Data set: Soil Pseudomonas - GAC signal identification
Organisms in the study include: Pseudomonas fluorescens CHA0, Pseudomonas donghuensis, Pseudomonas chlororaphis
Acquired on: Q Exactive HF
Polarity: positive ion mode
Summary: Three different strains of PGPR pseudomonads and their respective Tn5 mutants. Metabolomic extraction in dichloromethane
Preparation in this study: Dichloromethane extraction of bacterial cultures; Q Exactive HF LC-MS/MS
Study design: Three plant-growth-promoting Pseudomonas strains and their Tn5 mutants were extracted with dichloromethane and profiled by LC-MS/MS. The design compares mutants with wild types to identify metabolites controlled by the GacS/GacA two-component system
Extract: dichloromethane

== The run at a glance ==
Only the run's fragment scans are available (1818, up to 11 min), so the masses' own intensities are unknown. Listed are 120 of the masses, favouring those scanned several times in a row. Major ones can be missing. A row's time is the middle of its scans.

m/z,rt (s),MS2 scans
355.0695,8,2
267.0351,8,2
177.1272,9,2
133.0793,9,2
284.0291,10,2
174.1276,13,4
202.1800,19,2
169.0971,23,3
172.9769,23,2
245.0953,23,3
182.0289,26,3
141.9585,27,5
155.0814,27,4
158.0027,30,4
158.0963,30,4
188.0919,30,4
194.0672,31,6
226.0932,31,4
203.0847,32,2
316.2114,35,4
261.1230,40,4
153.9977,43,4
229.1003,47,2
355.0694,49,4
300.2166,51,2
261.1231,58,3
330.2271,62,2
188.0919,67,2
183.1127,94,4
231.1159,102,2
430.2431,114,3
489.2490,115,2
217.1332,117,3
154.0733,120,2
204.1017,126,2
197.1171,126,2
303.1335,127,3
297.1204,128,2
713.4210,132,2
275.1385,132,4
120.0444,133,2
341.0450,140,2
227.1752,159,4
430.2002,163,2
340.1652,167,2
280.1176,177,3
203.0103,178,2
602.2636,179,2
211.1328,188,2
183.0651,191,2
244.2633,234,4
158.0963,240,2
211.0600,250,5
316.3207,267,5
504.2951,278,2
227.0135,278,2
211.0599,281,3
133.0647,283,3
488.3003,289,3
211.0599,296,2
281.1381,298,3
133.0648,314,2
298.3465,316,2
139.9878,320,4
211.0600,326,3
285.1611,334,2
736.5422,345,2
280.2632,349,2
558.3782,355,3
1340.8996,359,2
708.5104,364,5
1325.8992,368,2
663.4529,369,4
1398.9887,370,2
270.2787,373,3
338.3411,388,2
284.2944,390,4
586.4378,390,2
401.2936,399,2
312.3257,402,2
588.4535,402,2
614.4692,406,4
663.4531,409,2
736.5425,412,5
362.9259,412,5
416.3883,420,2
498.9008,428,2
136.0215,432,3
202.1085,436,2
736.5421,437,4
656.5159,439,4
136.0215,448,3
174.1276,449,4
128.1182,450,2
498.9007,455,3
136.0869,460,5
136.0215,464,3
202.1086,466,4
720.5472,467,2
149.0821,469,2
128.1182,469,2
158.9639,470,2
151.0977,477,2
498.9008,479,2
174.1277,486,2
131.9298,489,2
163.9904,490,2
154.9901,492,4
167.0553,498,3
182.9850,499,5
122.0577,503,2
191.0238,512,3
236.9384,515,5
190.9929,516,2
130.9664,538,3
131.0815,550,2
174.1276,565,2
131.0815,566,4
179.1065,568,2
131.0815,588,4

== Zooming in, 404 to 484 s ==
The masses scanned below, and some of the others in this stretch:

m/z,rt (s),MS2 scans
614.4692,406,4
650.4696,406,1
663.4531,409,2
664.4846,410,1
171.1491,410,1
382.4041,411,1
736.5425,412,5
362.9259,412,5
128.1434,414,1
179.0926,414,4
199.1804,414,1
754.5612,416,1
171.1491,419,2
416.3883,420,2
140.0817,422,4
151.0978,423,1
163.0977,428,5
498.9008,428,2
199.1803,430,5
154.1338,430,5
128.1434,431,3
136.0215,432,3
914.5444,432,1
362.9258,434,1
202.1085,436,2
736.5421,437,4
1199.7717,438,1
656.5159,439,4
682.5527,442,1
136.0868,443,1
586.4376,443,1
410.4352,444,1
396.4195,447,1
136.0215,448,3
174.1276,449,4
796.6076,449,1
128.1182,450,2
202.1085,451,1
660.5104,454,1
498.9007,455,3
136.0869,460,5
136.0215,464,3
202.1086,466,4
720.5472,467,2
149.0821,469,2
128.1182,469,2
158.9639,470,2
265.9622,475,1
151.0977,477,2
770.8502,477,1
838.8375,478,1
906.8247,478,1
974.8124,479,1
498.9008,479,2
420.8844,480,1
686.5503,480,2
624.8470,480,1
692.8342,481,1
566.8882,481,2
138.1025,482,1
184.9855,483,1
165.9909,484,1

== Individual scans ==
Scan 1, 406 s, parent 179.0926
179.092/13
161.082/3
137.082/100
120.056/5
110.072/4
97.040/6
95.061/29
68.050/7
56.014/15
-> Composition C8H11N4O+; not identified further. (p = 1.00).
Annotated peaks:
179.092: precursor
137.082: C6H9N4+ (C2H2O lost)
120.056: C6H6N3+ (C2H5NO lost)
97.040: C4H5N2O+ (C4H6N2 lost)
95.061: C5H7N2+ (C3H4N2O lost)
68.050: C4H6N+
56.014: C2H2NO+

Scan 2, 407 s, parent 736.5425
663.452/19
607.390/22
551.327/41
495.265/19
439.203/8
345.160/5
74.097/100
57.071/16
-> Fragments with one fitting formula: 74.097 C4H12N+. Candidate ion formulas, none certain: C46H75NO4P+ 0.10. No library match.

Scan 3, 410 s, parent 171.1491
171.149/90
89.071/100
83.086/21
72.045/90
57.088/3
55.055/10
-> Ion C9H19N2O+, likely [M+H]+ of C9H18N2O; structure open. (p = 0.90).
Annotated peaks:
171.149: precursor
89.071: C3H9N2O+ (C6H10 lost)
83.086: C6H11+ (C3H8N2O lost)
72.045: C3H6NO+ (C6H13N lost)
55.055: C4H7+
Chance of each structure for C9H18N2O [M+H]+:
0.28 3-Cyclohexyl-1,1-dimethylurea, CN(C)C(=O)NC1CCCCC1
0.72 none of these

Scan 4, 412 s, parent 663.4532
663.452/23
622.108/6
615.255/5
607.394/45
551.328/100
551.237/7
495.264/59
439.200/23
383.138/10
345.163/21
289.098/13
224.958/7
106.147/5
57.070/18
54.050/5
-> Best structure, with high confidence: Tris(2,4-di-tert-butylphenyl)phosphate, CC(C)(C)c1ccc(OP(=O)(Oc2ccc(C(C)(C)C)cc2C(C)(C)C)Oc2ccc(C(C)(C)C)cc2C(C)(C)C)c(C(C)(C)C)c1 (C42H63O4P, [M+H]+). (p = 0.91).
Annotated peaks:
663.452: precursor
551.328: C34H48O4P+
345.163: C27H21+
289.098: C16H18O3P+
57.070: C4H9+ from *C(C)(C)C
Chance of each structure for C42H63O4P [M+H]+:
0.91 Tris(2,4-di-tert-butylphenyl)phosphate, CC(C)(C)c1ccc(OP(=O)(Oc2ccc(C(C)(C)C)cc2C(C)(C)C)Oc2ccc(C(C)(C)C)cc2C(C)(C)C)c(C(C)(C)C)c1
0.09 none of these

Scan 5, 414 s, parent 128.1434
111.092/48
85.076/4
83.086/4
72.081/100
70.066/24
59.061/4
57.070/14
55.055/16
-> Ion C8H18N+, likely [M+H]+ of C8H17N; structure open. (p = 0.93). Likely class: Organonitrogen compounds.
Annotated peaks:
72.081: C4H10N+ (C4H8 lost)
70.066: C4H8N+ (C4H10 lost)
57.070: C4H9+ (C4H9N lost)
55.055: C4H7+ (C4H11N lost)

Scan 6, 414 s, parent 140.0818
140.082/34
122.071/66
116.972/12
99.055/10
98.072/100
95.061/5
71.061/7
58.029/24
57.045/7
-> Ion C6H10N3O+, likely [M+H]+ of C6H9N3O; structure open. (p = 0.99). Likely class: Organonitrogen compounds.
Annotated peaks:
140.082: precursor
122.071: C6H8N3+ (H2O lost)
99.055: C4H7N2O+ (C2H3N lost)
98.072: C4H8N3+ (C2H2O lost)
95.061: C5H7N2+ (CH3NO lost)
71.061: C3H7N2+ (C3H3NO lost)
58.029: C2H4NO+ (C4H6N2 lost)
57.045: C2H5N2+ (C4H5NO lost)
Chance of each structure for C6H9N3O [M+H]+:
0.07 N-(1-methylpyrazol-4-yl)acetamide, CC(=O)Nc1cnn(C)c1
0.06 N-(2-methyl-1H-imidazol-5-yl)acetamide, CC(=O)Nc1cnc(C)[nH]1
0.87 none of these

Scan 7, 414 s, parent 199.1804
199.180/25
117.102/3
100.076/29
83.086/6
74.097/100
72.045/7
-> Ion C11H23N2O+, likely [M+H]+ of C11H22N2O; structure open. (p = 0.96).
Annotated peaks:
199.180: precursor
100.076: C5H10NO+ (C6H13N lost)
83.086: C6H11+
74.097: C4H12N+
72.045: C3H6NO+
Chance of each structure for C11H22N2O [M+H]+:
0.20 3-cyclohexyl-1,1-diethylurea, CCN(CC)C(=O)NC1CCCCC1
0.80 none of these

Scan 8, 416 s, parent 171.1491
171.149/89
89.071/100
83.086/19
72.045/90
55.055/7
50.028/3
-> Ion C9H19N2O+, likely [M+H]+ of C9H18N2O; structure open. (p = 0.91).
Annotated peaks:
171.149: precursor
89.071: C3H9N2O+ (C6H10 lost)
83.086: C6H11+ (C3H8N2O lost)
72.045: C3H6NO+ (C6H13N lost)
55.055: C4H7+
Chance of each structure for C9H18N2O [M+H]+:
0.28 3-Cyclohexyl-1,1-dimethylurea, CN(C)C(=O)NC1CCCCC1
0.72 none of these

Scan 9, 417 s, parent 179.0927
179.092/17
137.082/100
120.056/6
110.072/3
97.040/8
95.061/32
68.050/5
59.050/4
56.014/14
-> Composition C8H11N4O+; not identified further. (p = 1.00).
Annotated peaks:
179.092: precursor
137.082: C6H9N4+ (C2H2O lost)
120.056: C6H6N3+ (C2H5NO lost)
97.040: C4H5N2O+ (C4H6N2 lost)
95.061: C5H7N2+ (C3H4N2O lost)
68.050: C4H6N+
59.050: C3H7O+
56.014: C2H2NO+

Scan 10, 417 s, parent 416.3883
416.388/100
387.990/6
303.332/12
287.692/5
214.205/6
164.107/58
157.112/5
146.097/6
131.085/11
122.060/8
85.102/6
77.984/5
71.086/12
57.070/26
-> Ion C28H50NO+, likely [M+H]+ of C28H49NO; structure open. (p = 0.90).
Annotated peaks:
416.388: precursor
164.107: C10H14NO+
146.097: C10H12N+
131.085: C10H11+
122.060: C7H8NO+
85.102: C6H13+
71.086: C5H11+
57.070: C4H9+

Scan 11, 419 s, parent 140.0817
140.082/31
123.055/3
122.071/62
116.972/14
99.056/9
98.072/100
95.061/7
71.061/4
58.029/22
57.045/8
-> Ion C6H10N3O+, likely [M+H]+ of C6H9N3O; structure open. (p = 0.99).
Annotated peaks:
140.082: precursor
122.071: C6H8N3+ (H2O lost)
99.056: C4H7N2O+ (C2H3N lost)
98.072: C4H8N3+ (C2H2O lost)
95.061: C5H7N2+ (CH3NO lost)
58.029: C2H4NO+ (C4H6N2 lost)
57.045: C2H5N2+ (C4H5NO lost)
Chance of each structure for C6H9N3O [M+H]+:
0.07 N-(1-methylpyrazol-4-yl)acetamide, CC(=O)Nc1cnn(C)c1
0.06 N-(2-methyl-1H-imidazol-5-yl)acetamide, CC(=O)Nc1cnc(C)[nH]1
0.87 none of these

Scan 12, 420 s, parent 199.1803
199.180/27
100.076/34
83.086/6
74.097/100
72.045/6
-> Ion C11H23N2O+, likely [M+H]+ of C11H22N2O; structure open. (p = 0.96). Likely class: Organic carbonic acids and derivatives.
Annotated peaks:
199.180: precursor
100.076: C5H10NO+ (C6H13N lost)
83.086: C6H11+
74.097: C4H12N+
72.045: C3H6NO+
Chance of each structure for C11H22N2O [M+H]+:
0.20 3-cyclohexyl-1,1-diethylurea, CCN(CC)C(=O)NC1CCCCC1
0.80 none of these

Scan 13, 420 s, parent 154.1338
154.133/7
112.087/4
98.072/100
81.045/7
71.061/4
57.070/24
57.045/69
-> Ion C8H16N3+, likely [M+H]+ of C8H15N3; structure open. (p = 0.95).
Annotated peaks:
154.133: precursor
98.072: C4H8N3+ (C4H8 lost)
81.045: C4H5N2+ (C4H11N lost)
57.070: C4H9+ (C4H7N3 lost)
57.045: C2H5N2+ (C6H11N lost)

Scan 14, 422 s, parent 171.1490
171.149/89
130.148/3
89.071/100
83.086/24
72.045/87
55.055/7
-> Ion C9H19N2O+, likely [M+H]+ of C9H18N2O; structure open. (p = 0.91).
Annotated peaks:
171.149: precursor
89.071: C3H9N2O+ (C6H10 lost)
83.086: C6H11+ (C3H8N2O lost)
72.045: C3H6NO+ (C6H13N lost)
55.055: C4H7+
Chance of each structure for C9H18N2O [M+H]+:
0.28 3-Cyclohexyl-1,1-dimethylurea, CN(C)C(=O)NC1CCCCC1
0.72 none of these

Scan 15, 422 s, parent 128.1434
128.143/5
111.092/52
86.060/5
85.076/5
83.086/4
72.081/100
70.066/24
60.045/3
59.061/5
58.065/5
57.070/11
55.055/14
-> Ion C8H18N+, likely [M+H]+ of C8H17N; structure open. (p = 0.93). Likely class: Organonitrogen compounds.
Annotated peaks:
128.143: precursor
72.081: C4H10N+ (C4H8 lost)
70.066: C4H8N+ (C4H10 lost)
58.065: C3H8N+ (C5H10 lost)
57.070: C4H9+ (C4H9N lost)
55.055: C4H7+ (C4H11N lost)

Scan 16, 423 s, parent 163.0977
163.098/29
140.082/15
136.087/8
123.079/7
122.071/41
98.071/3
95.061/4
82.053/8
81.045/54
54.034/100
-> Composition C8H11N4+; not identified further. (p = 1.00).
Annotated peaks:
163.098: precursor
136.087: C7H10N3+ (HCN lost)
122.071: C6H8N3+ (C2H3N lost)
95.061: C5H7N2+ (C3H4N2 lost)
81.045: C4H5N2+ (C4H6N2 lost)
54.034: C3H4N+

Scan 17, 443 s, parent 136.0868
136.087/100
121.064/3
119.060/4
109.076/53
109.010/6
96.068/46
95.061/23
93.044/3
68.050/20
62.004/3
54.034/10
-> Composition C7H10N3+; not identified further. (p = 1.00).
Annotated peaks:
136.087: precursor
119.060: C7H7N2+ (NH3 lost)
109.076: C6H9N2+ (HCN lost)
95.061: C5H7N2+ (C2H3N lost)
93.044: C5H5N2+ (C2H5N lost)
68.050: C4H6N+ (C3H4N2 lost)
54.034: C3H4N+ (C4H6N2 lost)

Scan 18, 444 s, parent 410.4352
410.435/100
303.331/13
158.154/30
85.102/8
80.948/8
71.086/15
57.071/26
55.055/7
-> Ion C27H56NO+, likely [M+H]+ of C27H55NO; structure open. (p = 0.95).
Annotated peaks:
410.435: precursor
158.154: C9H20NO+
85.102: C6H13+
71.086: C5H11+
57.071: C4H9+
55.055: C4H7+
Chance of each structure for C27H55NO [M+H]+:
0.13 N-octadecylnonanamide, CCCCCCCCCCCCCCCCCCNC(=O)CCCCCCCC
0.87 none of these

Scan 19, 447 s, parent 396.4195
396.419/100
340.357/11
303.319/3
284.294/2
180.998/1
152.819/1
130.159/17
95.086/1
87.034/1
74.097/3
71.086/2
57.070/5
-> Ion C26H54NO+, likely [M+H]+ of C26H53NO; structure open. (p = 0.97).
Annotated peaks:
396.419: precursor
340.357: C22H46NO+ (C4H8 lost)
284.294: C18H38NO+
130.159: C8H20N+
95.086: C7H11+
74.097: C4H12N+
71.086: C5H11+
57.070: C4H9+
Chance of each structure for C26H53NO [M+H]+:
0.35 N,N-dibutyloctadecanamide, CCCCCCCCCCCCCCCCCC(=O)N(CCCC)CCCC
0.07 N,N-bis(2-methylpropyl)octadecanamide, CCCCCCCCCCCCCCCCCC(=O)N(CC(C)C)CC(C)C
0.58 none of these

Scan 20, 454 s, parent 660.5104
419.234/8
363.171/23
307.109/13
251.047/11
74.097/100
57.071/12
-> Fragments with one fitting formula: 74.097 C4H12N+. Candidate ion formulas, none certain: C40H71NO4P+ 0.32. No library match.

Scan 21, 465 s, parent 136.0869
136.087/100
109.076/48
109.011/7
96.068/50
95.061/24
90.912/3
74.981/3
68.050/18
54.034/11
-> Composition C7H10N3+; not identified further. (p = 1.00).
Annotated peaks:
136.087: precursor
109.076: C6H9N2+ (HCN lost)
95.061: C5H7N2+ (C2H3N lost)
68.050: C4H6N+ (C3H4N2 lost)
54.034: C3H4N+ (C4H6N2 lost)

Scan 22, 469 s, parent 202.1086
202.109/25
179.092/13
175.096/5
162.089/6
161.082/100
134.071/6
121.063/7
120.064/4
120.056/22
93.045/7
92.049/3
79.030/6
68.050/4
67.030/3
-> Composition C10H12N5+; not identified further. (p = 0.99).
Annotated peaks:
202.109: precursor
161.082: C8H9N4+ (C2H3N lost)
134.071: C7H8N3+ (C3H4N2 lost)
120.056: C6H6N3+ (C4H6N2 lost)
93.045: C5H5N2+
79.030: C4H3N2+

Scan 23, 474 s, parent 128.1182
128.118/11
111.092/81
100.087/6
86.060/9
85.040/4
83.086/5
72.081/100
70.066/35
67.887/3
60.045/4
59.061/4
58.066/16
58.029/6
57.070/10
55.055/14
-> Ion C6H14N3+, likely [M+H]+ of C6H13N3; structure open. (p = 0.94).
Annotated peaks:
128.118: precursor
111.092: C6H11N2+ (NH3 lost)
100.087: C4H10N3+ (C2H4 lost)
72.081: C4H10N+ (C2H4N2 lost)
70.066: C4H8N+ (C2H6N2 lost)
58.066: C3H8N+ (C3H6N2 lost)
57.070: C4H9+ (C2H5N3 lost)
55.055: C4H7+ (C2H7N3 lost)

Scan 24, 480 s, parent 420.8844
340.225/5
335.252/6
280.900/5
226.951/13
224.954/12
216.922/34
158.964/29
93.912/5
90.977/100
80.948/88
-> Likely inorganic or metal-containing ion. (p = 0.80)

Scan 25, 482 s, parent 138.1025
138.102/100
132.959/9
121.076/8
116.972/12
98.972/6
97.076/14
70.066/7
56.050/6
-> Composition C7H12N3+; not identified further. (p = 0.97).
Annotated peaks:
138.102: precursor
121.076: C7H9N2+ (NH3 lost)
97.076: C5H9N2+ (C2H3N lost)
70.066: C4H8N+ (C3H4N2 lost)
56.050: C3H6N+ (C4H6N2 lost)

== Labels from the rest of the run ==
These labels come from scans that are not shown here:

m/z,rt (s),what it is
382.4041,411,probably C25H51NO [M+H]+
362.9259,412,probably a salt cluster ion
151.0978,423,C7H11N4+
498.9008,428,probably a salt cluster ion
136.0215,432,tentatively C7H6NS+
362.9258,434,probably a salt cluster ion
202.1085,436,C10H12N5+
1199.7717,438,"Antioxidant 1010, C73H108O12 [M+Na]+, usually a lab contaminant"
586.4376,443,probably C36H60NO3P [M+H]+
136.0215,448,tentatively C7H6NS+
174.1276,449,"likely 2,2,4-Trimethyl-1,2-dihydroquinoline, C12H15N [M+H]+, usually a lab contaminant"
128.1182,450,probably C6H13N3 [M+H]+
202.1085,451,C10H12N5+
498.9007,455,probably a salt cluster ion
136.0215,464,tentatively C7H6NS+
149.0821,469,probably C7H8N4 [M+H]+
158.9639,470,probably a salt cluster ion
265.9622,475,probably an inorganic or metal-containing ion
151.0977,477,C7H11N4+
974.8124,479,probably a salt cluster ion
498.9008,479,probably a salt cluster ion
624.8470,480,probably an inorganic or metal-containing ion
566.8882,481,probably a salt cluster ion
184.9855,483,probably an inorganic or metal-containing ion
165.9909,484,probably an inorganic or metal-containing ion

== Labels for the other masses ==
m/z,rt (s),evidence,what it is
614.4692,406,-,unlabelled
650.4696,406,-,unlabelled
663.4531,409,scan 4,"Tris(2,4-di-tert-butylphenyl)phosphate, C42H63O4P [M+H]+, usually a lab contaminant"
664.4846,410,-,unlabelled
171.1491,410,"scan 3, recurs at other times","probably C9H18N2O [M+H]+ (perhaps background, or a peak's tail)"
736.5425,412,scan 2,unlabelled
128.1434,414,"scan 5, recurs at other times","probably C8H17N [M+H]+ (perhaps background, or a peak's tail)"
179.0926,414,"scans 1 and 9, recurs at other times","C8H11N4O+ (perhaps background, or a peak's tail)"
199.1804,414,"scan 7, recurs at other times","probably C11H22N2O [M+H]+ (perhaps background, or a peak's tail)"
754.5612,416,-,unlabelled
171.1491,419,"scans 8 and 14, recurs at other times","probably C9H18N2O [M+H]+ (perhaps background, or a peak's tail)"
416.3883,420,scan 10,probably C28H49NO [M+H]+
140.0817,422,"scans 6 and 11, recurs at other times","probably C6H9N3O [M+H]+ (perhaps background, or a peak's tail)"
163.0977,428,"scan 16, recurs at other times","C8H11N4+ (perhaps background, or a peak's tail)"
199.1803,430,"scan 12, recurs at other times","probably C11H22N2O [M+H]+ (perhaps background, or a peak's tail)"
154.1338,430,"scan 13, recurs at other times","probably C8H15N3 [M+H]+ (perhaps background, or a peak's tail)"
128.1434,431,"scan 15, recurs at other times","probably C8H17N [M+H]+ (perhaps background, or a peak's tail)"
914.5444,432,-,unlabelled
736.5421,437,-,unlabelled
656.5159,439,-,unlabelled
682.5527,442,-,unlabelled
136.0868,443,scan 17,C7H10N3+
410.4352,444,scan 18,probably C27H55NO [M+H]+
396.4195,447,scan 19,probably C26H53NO [M+H]+
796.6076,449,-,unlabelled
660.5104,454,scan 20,unlabelled
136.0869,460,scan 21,C7H10N3+
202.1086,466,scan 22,C10H12N5+
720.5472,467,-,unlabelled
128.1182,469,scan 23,probably C6H13N3 [M+H]+
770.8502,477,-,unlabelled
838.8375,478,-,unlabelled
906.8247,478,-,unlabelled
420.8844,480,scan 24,probably an inorganic or metal-containing ion
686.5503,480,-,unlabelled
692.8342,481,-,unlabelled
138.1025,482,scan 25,C7H12N3+